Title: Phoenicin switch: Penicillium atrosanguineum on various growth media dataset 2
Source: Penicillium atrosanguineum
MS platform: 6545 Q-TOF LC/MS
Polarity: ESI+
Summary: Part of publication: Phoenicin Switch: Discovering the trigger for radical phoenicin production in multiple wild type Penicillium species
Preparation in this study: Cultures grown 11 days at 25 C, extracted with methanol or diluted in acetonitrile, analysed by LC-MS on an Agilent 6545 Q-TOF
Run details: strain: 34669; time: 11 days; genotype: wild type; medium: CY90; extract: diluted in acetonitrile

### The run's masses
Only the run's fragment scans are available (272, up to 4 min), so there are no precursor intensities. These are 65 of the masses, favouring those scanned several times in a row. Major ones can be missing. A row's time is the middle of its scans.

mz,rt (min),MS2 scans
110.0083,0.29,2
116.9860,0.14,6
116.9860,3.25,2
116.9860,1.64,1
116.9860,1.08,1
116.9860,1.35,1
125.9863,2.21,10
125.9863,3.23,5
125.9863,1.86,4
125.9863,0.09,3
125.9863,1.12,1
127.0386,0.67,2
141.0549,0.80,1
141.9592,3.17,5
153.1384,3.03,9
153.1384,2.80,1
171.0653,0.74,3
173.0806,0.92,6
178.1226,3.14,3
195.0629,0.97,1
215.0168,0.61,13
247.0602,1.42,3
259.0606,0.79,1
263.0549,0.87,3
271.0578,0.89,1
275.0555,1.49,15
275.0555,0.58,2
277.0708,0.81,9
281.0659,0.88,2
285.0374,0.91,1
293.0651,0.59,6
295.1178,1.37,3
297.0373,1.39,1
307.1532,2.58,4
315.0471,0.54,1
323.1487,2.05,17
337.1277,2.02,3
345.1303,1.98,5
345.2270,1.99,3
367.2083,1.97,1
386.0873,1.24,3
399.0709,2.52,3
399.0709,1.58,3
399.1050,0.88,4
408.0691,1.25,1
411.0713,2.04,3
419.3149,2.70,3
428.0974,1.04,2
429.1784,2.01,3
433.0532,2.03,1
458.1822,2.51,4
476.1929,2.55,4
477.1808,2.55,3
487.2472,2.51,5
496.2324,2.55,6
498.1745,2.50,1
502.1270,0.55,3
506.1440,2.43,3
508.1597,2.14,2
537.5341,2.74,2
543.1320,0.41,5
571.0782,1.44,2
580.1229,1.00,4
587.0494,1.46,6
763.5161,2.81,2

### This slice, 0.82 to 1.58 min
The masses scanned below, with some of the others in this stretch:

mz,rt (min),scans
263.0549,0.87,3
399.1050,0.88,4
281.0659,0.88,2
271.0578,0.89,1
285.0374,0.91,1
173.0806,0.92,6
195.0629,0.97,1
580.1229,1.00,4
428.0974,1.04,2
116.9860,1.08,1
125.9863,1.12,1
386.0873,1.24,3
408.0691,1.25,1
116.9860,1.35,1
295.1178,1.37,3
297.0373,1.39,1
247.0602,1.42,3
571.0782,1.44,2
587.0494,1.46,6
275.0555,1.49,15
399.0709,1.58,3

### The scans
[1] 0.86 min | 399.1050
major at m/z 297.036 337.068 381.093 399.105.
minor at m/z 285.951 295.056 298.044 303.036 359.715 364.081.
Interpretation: Tentative composition C19H20NaO8+.
Assigned peaks:
  381.093 = C19H18NaO7+ (H2O lost)
  399.105 = C19H20NaO8+ precursor

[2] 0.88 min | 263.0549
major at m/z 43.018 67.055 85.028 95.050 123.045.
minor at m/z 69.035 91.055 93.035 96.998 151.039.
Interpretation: Tentative composition C13H11O6+.
Candidates for C13H10O6 [M+H]+, with the chance of each:
  CC1=CC(=O)C(=Cc2c(O)cc(C)oc2=O)C(=O)O1 30%
  something else 70%
Assigned peaks:
  43.018 = C2H3O+
  67.055 = C5H7+
  69.035 = C4H5O+
  85.028 = C4H5O2+
  91.055 = C7H7+
  93.035 = C6H5O+
  95.050 = C6H7O+
  123.045 = C7H7O2+
  151.039 = C8H7O3+

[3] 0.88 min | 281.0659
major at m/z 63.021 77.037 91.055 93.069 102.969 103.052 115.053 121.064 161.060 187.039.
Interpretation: Ion C13H13O7+, likely [M+H]+ of C13H12O7; structure open. A better scan would help confirm this.
Assigned peaks:
  63.021 = C5H3+
  77.037 = C6H5+
  91.055 = C7H7+
  93.069 = C7H9+
  103.052 = C8H7+
  115.053 = C9H7+
  121.064 = C8H9O+
  161.060 = C10H9O2+
  187.039 = C11H7O3+ (C2H6O4 lost)

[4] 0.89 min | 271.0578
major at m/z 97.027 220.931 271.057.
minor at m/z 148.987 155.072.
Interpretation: Tentative composition C13H12NaO5+. This ion alone may not settle the call.

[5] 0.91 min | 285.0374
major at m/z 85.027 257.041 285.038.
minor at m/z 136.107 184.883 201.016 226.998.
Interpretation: Ion C13H10NaO6+, likely [M+Na]+ of C13H10O6; structure open. This ion alone may not settle the call.
Assigned peaks:
  257.041 = C12H10NaO5+ (CO lost)
  285.038 = C13H10NaO6+ precursor

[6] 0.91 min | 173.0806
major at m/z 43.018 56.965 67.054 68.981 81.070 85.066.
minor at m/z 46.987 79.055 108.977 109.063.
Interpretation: Ion C8H13O4+, likely [M+H]+ of C8H12O4; structure open.
Assigned peaks:
  43.018 = C2H3O+
  67.054 = C5H7+
  79.055 = C6H7+ (C2H6O4 lost)
  81.070 = C6H9+ (C2H4O4 lost)
  85.066 = C5H9O+ (C3H4O3 lost)
  109.063 = C7H9O+ (CH2O2 + H2O lost)

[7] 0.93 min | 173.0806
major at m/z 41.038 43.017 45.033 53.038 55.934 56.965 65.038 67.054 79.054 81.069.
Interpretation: Ion C8H13O4+, likely [M+H]+ of C8H12O4; structure open.
Assigned peaks:
  41.038 = C3H5+
  43.017 = C2H3O+
  45.033 = C2H5O+
  53.038 = C4H5+
  65.038 = C5H5+
  67.054 = C5H7+
  79.054 = C6H7+ (C2H6O4 lost)
  81.069 = C6H9+ (C2H4O4 lost)

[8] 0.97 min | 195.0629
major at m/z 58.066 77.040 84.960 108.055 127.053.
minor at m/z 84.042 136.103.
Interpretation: Appears at about the same time as scan 6, and the two masses fit one molecule, C8H12O4, as [M+H]+ there and [M+Na]+ here. The ion is then C8H12NaO4+.

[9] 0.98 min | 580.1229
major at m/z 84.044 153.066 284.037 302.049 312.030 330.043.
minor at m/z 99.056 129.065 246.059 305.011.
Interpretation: Tentative composition C24H26N3O12S+.
Assigned peaks:
  84.044 = C4H6NO+
  99.056 = C4H7N2O+
  129.065 = C5H9N2O2+
  153.066 = C7H9N2O2+

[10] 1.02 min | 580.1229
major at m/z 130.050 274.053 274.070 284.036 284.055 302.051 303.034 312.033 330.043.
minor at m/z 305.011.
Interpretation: Tentative composition C24H26N3O12S+.
Assigned peaks:
  130.050 = C5H8NO3+

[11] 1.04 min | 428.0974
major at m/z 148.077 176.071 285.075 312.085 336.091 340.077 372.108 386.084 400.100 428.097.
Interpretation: Tentative composition C21H18NO9+. A better scan would help confirm this.
Assigned peaks:
  176.071 = C10H10NO2+
  285.075 = C16H13O5+
  312.085 = C17H14NO5+
  372.108 = C19H18NO7+ (C2O2 lost)
  386.084 = C19H16NO8+ (C2H2O lost)
  400.100 = C20H18NO8+ (CO lost)
  428.097 = C21H18NO9+ precursor

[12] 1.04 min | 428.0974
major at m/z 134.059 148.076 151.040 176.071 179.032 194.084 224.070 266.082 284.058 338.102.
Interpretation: Tentative composition C21H18NO9+. A better scan would help confirm this.
Assigned peaks:
  134.059 = C8H8NO+
  148.076 = C9H10NO+
  151.040 = C8H7O3+
  176.071 = C10H10NO2+
  179.032 = C9H7O4+
  224.070 = C14H10NO2+
  266.082 = C16H12NO3+
  284.058 = C15H10NO5+
  338.102 = C19H16NO5+ (C2H2O4 lost)

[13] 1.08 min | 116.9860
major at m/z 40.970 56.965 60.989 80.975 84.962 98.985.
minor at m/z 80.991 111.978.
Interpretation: Reads as inorganic or metal-containing ion. A better scan would help confirm this.

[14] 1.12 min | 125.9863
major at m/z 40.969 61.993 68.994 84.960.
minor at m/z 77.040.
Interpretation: Reads as inorganic or metal-containing ion. A better scan would help confirm this.

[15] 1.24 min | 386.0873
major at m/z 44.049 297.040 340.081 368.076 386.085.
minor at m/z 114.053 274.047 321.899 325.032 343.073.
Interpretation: Tentative composition C19H16NO8+. A better scan would help confirm this.
Candidates for C19H15NO8 [M+H]+, with the chance of each:
  O=C(O)CN(CC(=O)O)Cc1cc2c(c(O)c1O)C(=O)c1ccccc1C2=O 23%
  something else 77%
Assigned peaks:
  44.049 = C2H6N+
  114.053 = C5H8NO2+
  297.040 = C16H9O6+ (C3H7NO2 lost)
  325.032 = C17H9O7+ (C2H7NO lost)
  340.081 = C18H14NO6+ (CH2O2 lost)
  368.076 = C19H14NO7+ (H2O lost)
  386.085 = C19H16NO8+ precursor

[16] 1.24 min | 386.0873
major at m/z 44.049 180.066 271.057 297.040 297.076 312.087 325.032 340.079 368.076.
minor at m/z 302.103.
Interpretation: Tentative composition C19H16NO8+.
Assigned peaks:
  44.049 = C2H6N+
  180.066 = C9H10NO3+
  271.057 = C15H11O5+
  297.040 = C16H9O6+ (C3H7NO2 lost)
  297.076 = C17H13O5+ (C2H3NO3 lost)
  302.103 = C16H16NO5+ (C3O3 lost)
  312.087 = C17H14NO5+ (C2H2O3 lost)
  325.032 = C17H9O7+ (C2H7NO lost)
  340.079 = C18H14NO6+ (CH2O2 lost)
  368.076 = C19H14NO7+ (H2O lost)

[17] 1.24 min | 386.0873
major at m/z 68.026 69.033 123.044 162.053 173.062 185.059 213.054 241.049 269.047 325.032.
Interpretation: Tentative composition C19H16NO8+. A better scan would help confirm this.
Candidates for C19H15NO8 [M+H]+, with the chance of each:
  O=C(O)CN(CC(=O)O)Cc1cc2c(c(O)c1O)C(=O)c1ccccc1C2=O 23%
  something else 77%
Assigned peaks:
  69.033 = C4H5O+
  123.044 = C7H7O2+
  162.053 = C9H8NO2+
  185.059 = C12H9O2+
  213.054 = C13H9O3+
  241.049 = C14H9O4+
  325.032 = C17H9O7+ (C2H7NO lost)

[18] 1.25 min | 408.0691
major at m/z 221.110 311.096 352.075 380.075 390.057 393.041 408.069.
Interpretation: Tentative composition C19H15NNaO8+. This ion alone may not settle the call.
Assigned peaks:
  352.075 = C17H15NNaO6+ (C2O2 lost)
  380.075 = C18H15NNaO7+ (CO lost)
  390.057 = C19H13NNaO7+ (H2O lost)
  408.069 = C19H15NNaO8+ precursor

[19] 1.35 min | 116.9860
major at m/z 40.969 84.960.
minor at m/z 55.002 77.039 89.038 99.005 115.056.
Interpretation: Reads as inorganic or metal-containing ion. A better scan would help confirm this.

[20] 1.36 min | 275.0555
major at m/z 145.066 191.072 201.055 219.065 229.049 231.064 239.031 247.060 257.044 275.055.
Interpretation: Tentative composition C14H11O6+.
Candidates for C14H10O6 [M+H]+, with the chance of each:
  3,4,8,9-tetrahydroxy-1-methylbenzo[c]chromen-6-one, Cc1cc(O)c(O)c2oc(=O)c3cc(O)c(O)cc3c12 6%
  3,4,9,10-tetrahydroxy-8-methylbenzo[c]chromen-6-one, Cc1cc2c(=O)oc3c(O)c(O)ccc3c2c(O)c1O 4%
  1,2,3-trihydroxy-6-methoxyxanthen-9-one, COc1ccc2c(=O)c3c(O)c(O)c(O)cc3oc2c1 4%
  something else 86%
Assigned peaks:
  201.055 = C12H9O3+ (C2H2O3 lost)
  219.065 = C12H11O4+ (C2O2 lost)
  229.049 = C13H9O4+ (CH2O2 lost)
  231.064 = C13H11O4+ (CO2 lost)
  247.060 = C13H11O5+ (CO lost)
  257.044 = C14H9O5+ (H2O lost)
  275.055 = C14H11O6+ precursor

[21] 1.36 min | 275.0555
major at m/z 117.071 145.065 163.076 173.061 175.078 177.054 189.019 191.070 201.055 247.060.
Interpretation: Reads as metal adduct ion.

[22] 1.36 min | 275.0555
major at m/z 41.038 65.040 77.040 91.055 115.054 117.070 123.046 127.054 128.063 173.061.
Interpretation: Tentative composition C14H11O6+.
Assigned peaks:
  41.038 = C3H5+
  65.040 = C5H5+
  77.040 = C6H5+
  91.055 = C7H7+
  115.054 = C9H7+
  127.054 = C10H7+
  173.061 = C11H9O2+

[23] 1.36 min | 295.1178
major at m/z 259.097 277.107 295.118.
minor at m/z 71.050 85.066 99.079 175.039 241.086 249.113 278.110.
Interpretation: Ion C15H19O6+, likely [M+H]+ of C15H18O6; structure open.
Assigned peaks:
  85.066 = C5H9O+
  175.039 = C10H7O3+
  241.086 = C15H13O3+ (3 H2O lost)
  249.113 = C14H17O4+ (CH2O2 lost)
  259.097 = C15H15O4+ (2 H2O lost)
  277.107 = C15H17O5+ (H2O lost)
  295.118 = C15H19O6+ precursor

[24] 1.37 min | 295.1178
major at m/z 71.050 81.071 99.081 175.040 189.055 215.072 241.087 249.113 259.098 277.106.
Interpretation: Ion C15H19O6+, likely [M+H]+ of C15H18O6; structure open.
Assigned peaks:
  71.050 = C4H7O+
  81.071 = C6H9+
  99.081 = C6H11O+
  175.040 = C10H7O3+
  189.055 = C11H9O3+
  241.087 = C15H13O3+ (3 H2O lost)
  249.113 = C14H17O4+ (CH2O2 lost)
  259.098 = C15H15O4+ (2 H2O lost)
  277.106 = C15H17O5+ (H2O lost)

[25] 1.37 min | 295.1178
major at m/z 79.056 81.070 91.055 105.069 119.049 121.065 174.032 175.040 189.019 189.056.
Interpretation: Ion C15H19O6+, likely [M+H]+ of C15H18O6; structure open.
Assigned peaks:
  79.056 = C6H7+
  81.070 = C6H9+
  91.055 = C7H7+
  105.069 = C8H9+
  119.049 = C8H7O+
  121.065 = C8H9O+
  175.040 = C10H7O3+
  189.056 = C11H9O3+

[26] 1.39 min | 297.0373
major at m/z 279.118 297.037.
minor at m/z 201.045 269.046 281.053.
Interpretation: Tentative composition C16H9O6+. Possibly formed in the source.

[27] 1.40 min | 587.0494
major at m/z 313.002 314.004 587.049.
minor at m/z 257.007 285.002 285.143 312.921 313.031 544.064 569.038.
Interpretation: Candidate ion formulas, none certain: C22H24BrN2O12+ 0.12. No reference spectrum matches.

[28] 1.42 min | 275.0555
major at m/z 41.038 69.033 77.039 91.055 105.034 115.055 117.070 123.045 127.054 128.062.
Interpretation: Tentative composition C14H11O6+.
Assigned peaks:
  41.038 = C3H5+
  69.033 = C4H5O+
  77.039 = C6H5+
  91.055 = C7H7+
  105.034 = C7H5O+
  115.055 = C9H7+
  123.045 = C7H7O2+
  127.054 = C10H7+

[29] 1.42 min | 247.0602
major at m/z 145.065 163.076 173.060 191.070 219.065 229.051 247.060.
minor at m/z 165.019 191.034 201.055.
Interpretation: Ion formula C13H11O5+; adduct and structure open.
Assigned peaks:
  145.065 = C10H9O+
  163.076 = C10H11O2+ (C3O3 lost)
  165.019 = C8H5O4+ (C5H6O lost)
  173.060 = C11H9O2+ (C2H2O3 lost)
  191.034 = C10H7O4+ (C3H4O lost)
  191.070 = C11H11O3+ (C2O2 lost)
  201.055 = C12H9O3+ (CH2O2 lost)
  219.065 = C12H11O4+ (CO lost)
  229.051 = C13H9O4+ (H2O lost)
  247.060 = C13H11O5+ precursor

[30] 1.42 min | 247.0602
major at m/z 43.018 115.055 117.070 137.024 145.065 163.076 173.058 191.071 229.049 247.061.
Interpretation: Ion formula C13H11O5+; adduct and structure open.
Assigned peaks:
  43.018 = C2H3O+
  115.055 = C9H7+
  117.070 = C9H9+
  137.024 = C7H5O3+
  145.065 = C10H9O+
  163.076 = C10H11O2+ (C3O3 lost)
  173.058 = C11H9O2+ (C2H2O3 lost)
  191.071 = C11H11O3+ (C2O2 lost)
  229.049 = C13H9O4+ (H2O lost)
  247.061 = C13H11O5+ precursor

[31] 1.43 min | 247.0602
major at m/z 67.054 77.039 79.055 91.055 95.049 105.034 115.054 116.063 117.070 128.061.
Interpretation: Ion C13H11O5+, likely [M+H]+ of C13H10O5; structure open.
Candidates for C13H10O5 [M+H]+, with the chance of each:
  7,8-dihydroxy-3,9-dimethylpyrano[4,3-b][1]benzofuran-1-one, Cc1cc2oc3cc(O)c(O)c(C)c3c2c(=O)o1 9%
  6,7-dihydroxy-3,8-dimethylpyrano[4,3-b][1]benzofuran-1-one, Cc1cc2oc3c(O)c(O)c(C)cc3c2c(=O)o1 5%
  Citromycin, Cc1cc(=O)c2c(o1)-c1cc(O)c(O)cc1OC2 3%
  something else 83%
Assigned peaks:
  67.054 = C5H7+
  77.039 = C6H5+
  79.055 = C6H7+
  91.055 = C7H7+
  95.049 = C6H7O+
  105.034 = C7H5O+
  115.054 = C9H7+
  117.070 = C9H9+

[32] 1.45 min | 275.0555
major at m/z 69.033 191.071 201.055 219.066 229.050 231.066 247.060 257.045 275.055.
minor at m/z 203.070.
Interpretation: Tentative composition C14H11O6+.
Assigned peaks:
  69.033 = C4H5O+
  191.071 = C11H11O3+ (C3O3 lost)
  201.055 = C12H9O3+ (C2H2O3 lost)
  203.070 = C12H11O3+ (C2O3 lost)
  219.066 = C12H11O4+ (C2O2 lost)
  229.050 = C13H9O4+ (CH2O2 lost)
  231.066 = C13H11O4+ (CO2 lost)
  247.060 = C13H11O5+ (CO lost)
  257.045 = C14H9O5+ (H2O lost)
  275.055 = C14H11O6+ precursor

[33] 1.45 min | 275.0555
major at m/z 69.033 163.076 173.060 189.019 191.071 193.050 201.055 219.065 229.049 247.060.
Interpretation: Reads as metal adduct ion.

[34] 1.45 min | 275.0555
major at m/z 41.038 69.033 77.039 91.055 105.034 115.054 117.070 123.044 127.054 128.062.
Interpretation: Tentative composition C14H11O6+.
Assigned peaks:
  41.038 = C3H5+
  69.033 = C4H5O+
  77.039 = C6H5+
  91.055 = C7H7+
  105.034 = C7H5O+
  115.054 = C9H7+
  123.044 = C7H7O2+
  127.054 = C10H7+

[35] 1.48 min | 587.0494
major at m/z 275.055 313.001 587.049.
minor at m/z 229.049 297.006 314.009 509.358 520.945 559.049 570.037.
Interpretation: Candidate ion formulas, none certain: C22H19O19+ 0.39. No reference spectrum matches.

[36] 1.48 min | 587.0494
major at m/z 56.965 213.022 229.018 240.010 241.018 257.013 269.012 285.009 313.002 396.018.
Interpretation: Candidate ion formulas, none certain: C22H19O19+ 0.37. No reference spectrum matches.

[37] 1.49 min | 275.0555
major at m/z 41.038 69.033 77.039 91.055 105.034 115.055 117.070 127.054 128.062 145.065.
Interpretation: Tentative composition C14H11O6+.
Assigned peaks:
  41.038 = C3H5+
  69.033 = C4H5O+
  77.039 = C6H5+
  91.055 = C7H7+
  105.034 = C7H5O+
  115.055 = C9H7+
  127.054 = C10H7+
  145.065 = C10H9O+

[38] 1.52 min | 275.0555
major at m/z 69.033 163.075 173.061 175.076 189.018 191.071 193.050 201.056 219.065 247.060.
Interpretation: Reads as metal adduct ion.

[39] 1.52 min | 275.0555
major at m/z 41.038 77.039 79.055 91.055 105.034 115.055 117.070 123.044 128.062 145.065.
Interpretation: Tentative composition C14H11O6+.
Assigned peaks:
  41.038 = C3H5+
  77.039 = C6H5+
  79.055 = C6H7+
  91.055 = C7H7+
  105.034 = C7H5O+
  115.055 = C9H7+
  123.044 = C7H7O2+
  145.065 = C10H9O+

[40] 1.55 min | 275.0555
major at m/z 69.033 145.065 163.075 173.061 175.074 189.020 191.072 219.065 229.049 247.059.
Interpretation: Reads as metal adduct ion.

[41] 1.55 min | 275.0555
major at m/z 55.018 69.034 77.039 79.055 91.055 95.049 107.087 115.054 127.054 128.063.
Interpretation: Tentative composition C14H11O6+.
Assigned peaks:
  55.018 = C3H3O+
  69.034 = C4H5O+
  77.039 = C6H5+
  79.055 = C6H7+
  91.055 = C7H7+
  95.049 = C6H7O+
  115.054 = C9H7+
  127.054 = C10H7+

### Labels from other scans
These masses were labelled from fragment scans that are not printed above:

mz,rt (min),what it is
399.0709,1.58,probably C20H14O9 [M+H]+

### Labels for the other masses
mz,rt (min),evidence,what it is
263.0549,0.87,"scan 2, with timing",probably [M+H]+ of the molecule that gives 285.0374 (C13H10O6)
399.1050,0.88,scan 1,tentatively C19H20NaO8+
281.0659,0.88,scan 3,probably C13H12O7 [M+H]+
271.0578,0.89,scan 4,tentatively C13H12NaO5+
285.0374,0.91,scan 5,probably C13H10O6 [M+Na]+
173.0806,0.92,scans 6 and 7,probably C8H12O4 [M+H]+
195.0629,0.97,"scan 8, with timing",probably [M+Na]+ of the molecule that gives 173.0806 (C8H12O4)
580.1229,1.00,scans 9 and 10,tentatively C24H26N3O12S+
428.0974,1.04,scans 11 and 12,tentatively C21H18NO9+
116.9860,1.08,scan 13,probably an inorganic or metal-containing ion
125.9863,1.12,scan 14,probably an inorganic or metal-containing ion
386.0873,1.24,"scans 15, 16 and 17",tentatively C19H16NO8+
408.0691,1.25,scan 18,tentatively C19H15NNaO8+
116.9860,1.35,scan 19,probably an inorganic or metal-containing ion
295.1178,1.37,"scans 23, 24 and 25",probably C15H18O6 [M+H]+
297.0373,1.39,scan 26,tentatively C16H9O6+
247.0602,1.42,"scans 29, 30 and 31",probably C13H10O5 [M+H]+
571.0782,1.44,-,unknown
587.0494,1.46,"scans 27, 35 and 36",unknown
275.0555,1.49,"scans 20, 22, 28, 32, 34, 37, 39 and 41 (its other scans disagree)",tentatively C14H11O6+

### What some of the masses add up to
- At 0.91 min, 2 masses probably come from one molecule, C13H10O6: 285.0374 [M+Na]+ and 263.0549 [M+H]+.
- At 0.92 min, 2 masses probably come from one molecule, C8H12O4: 173.0806 [M+H]+ and 195.0629 [M+Na]+.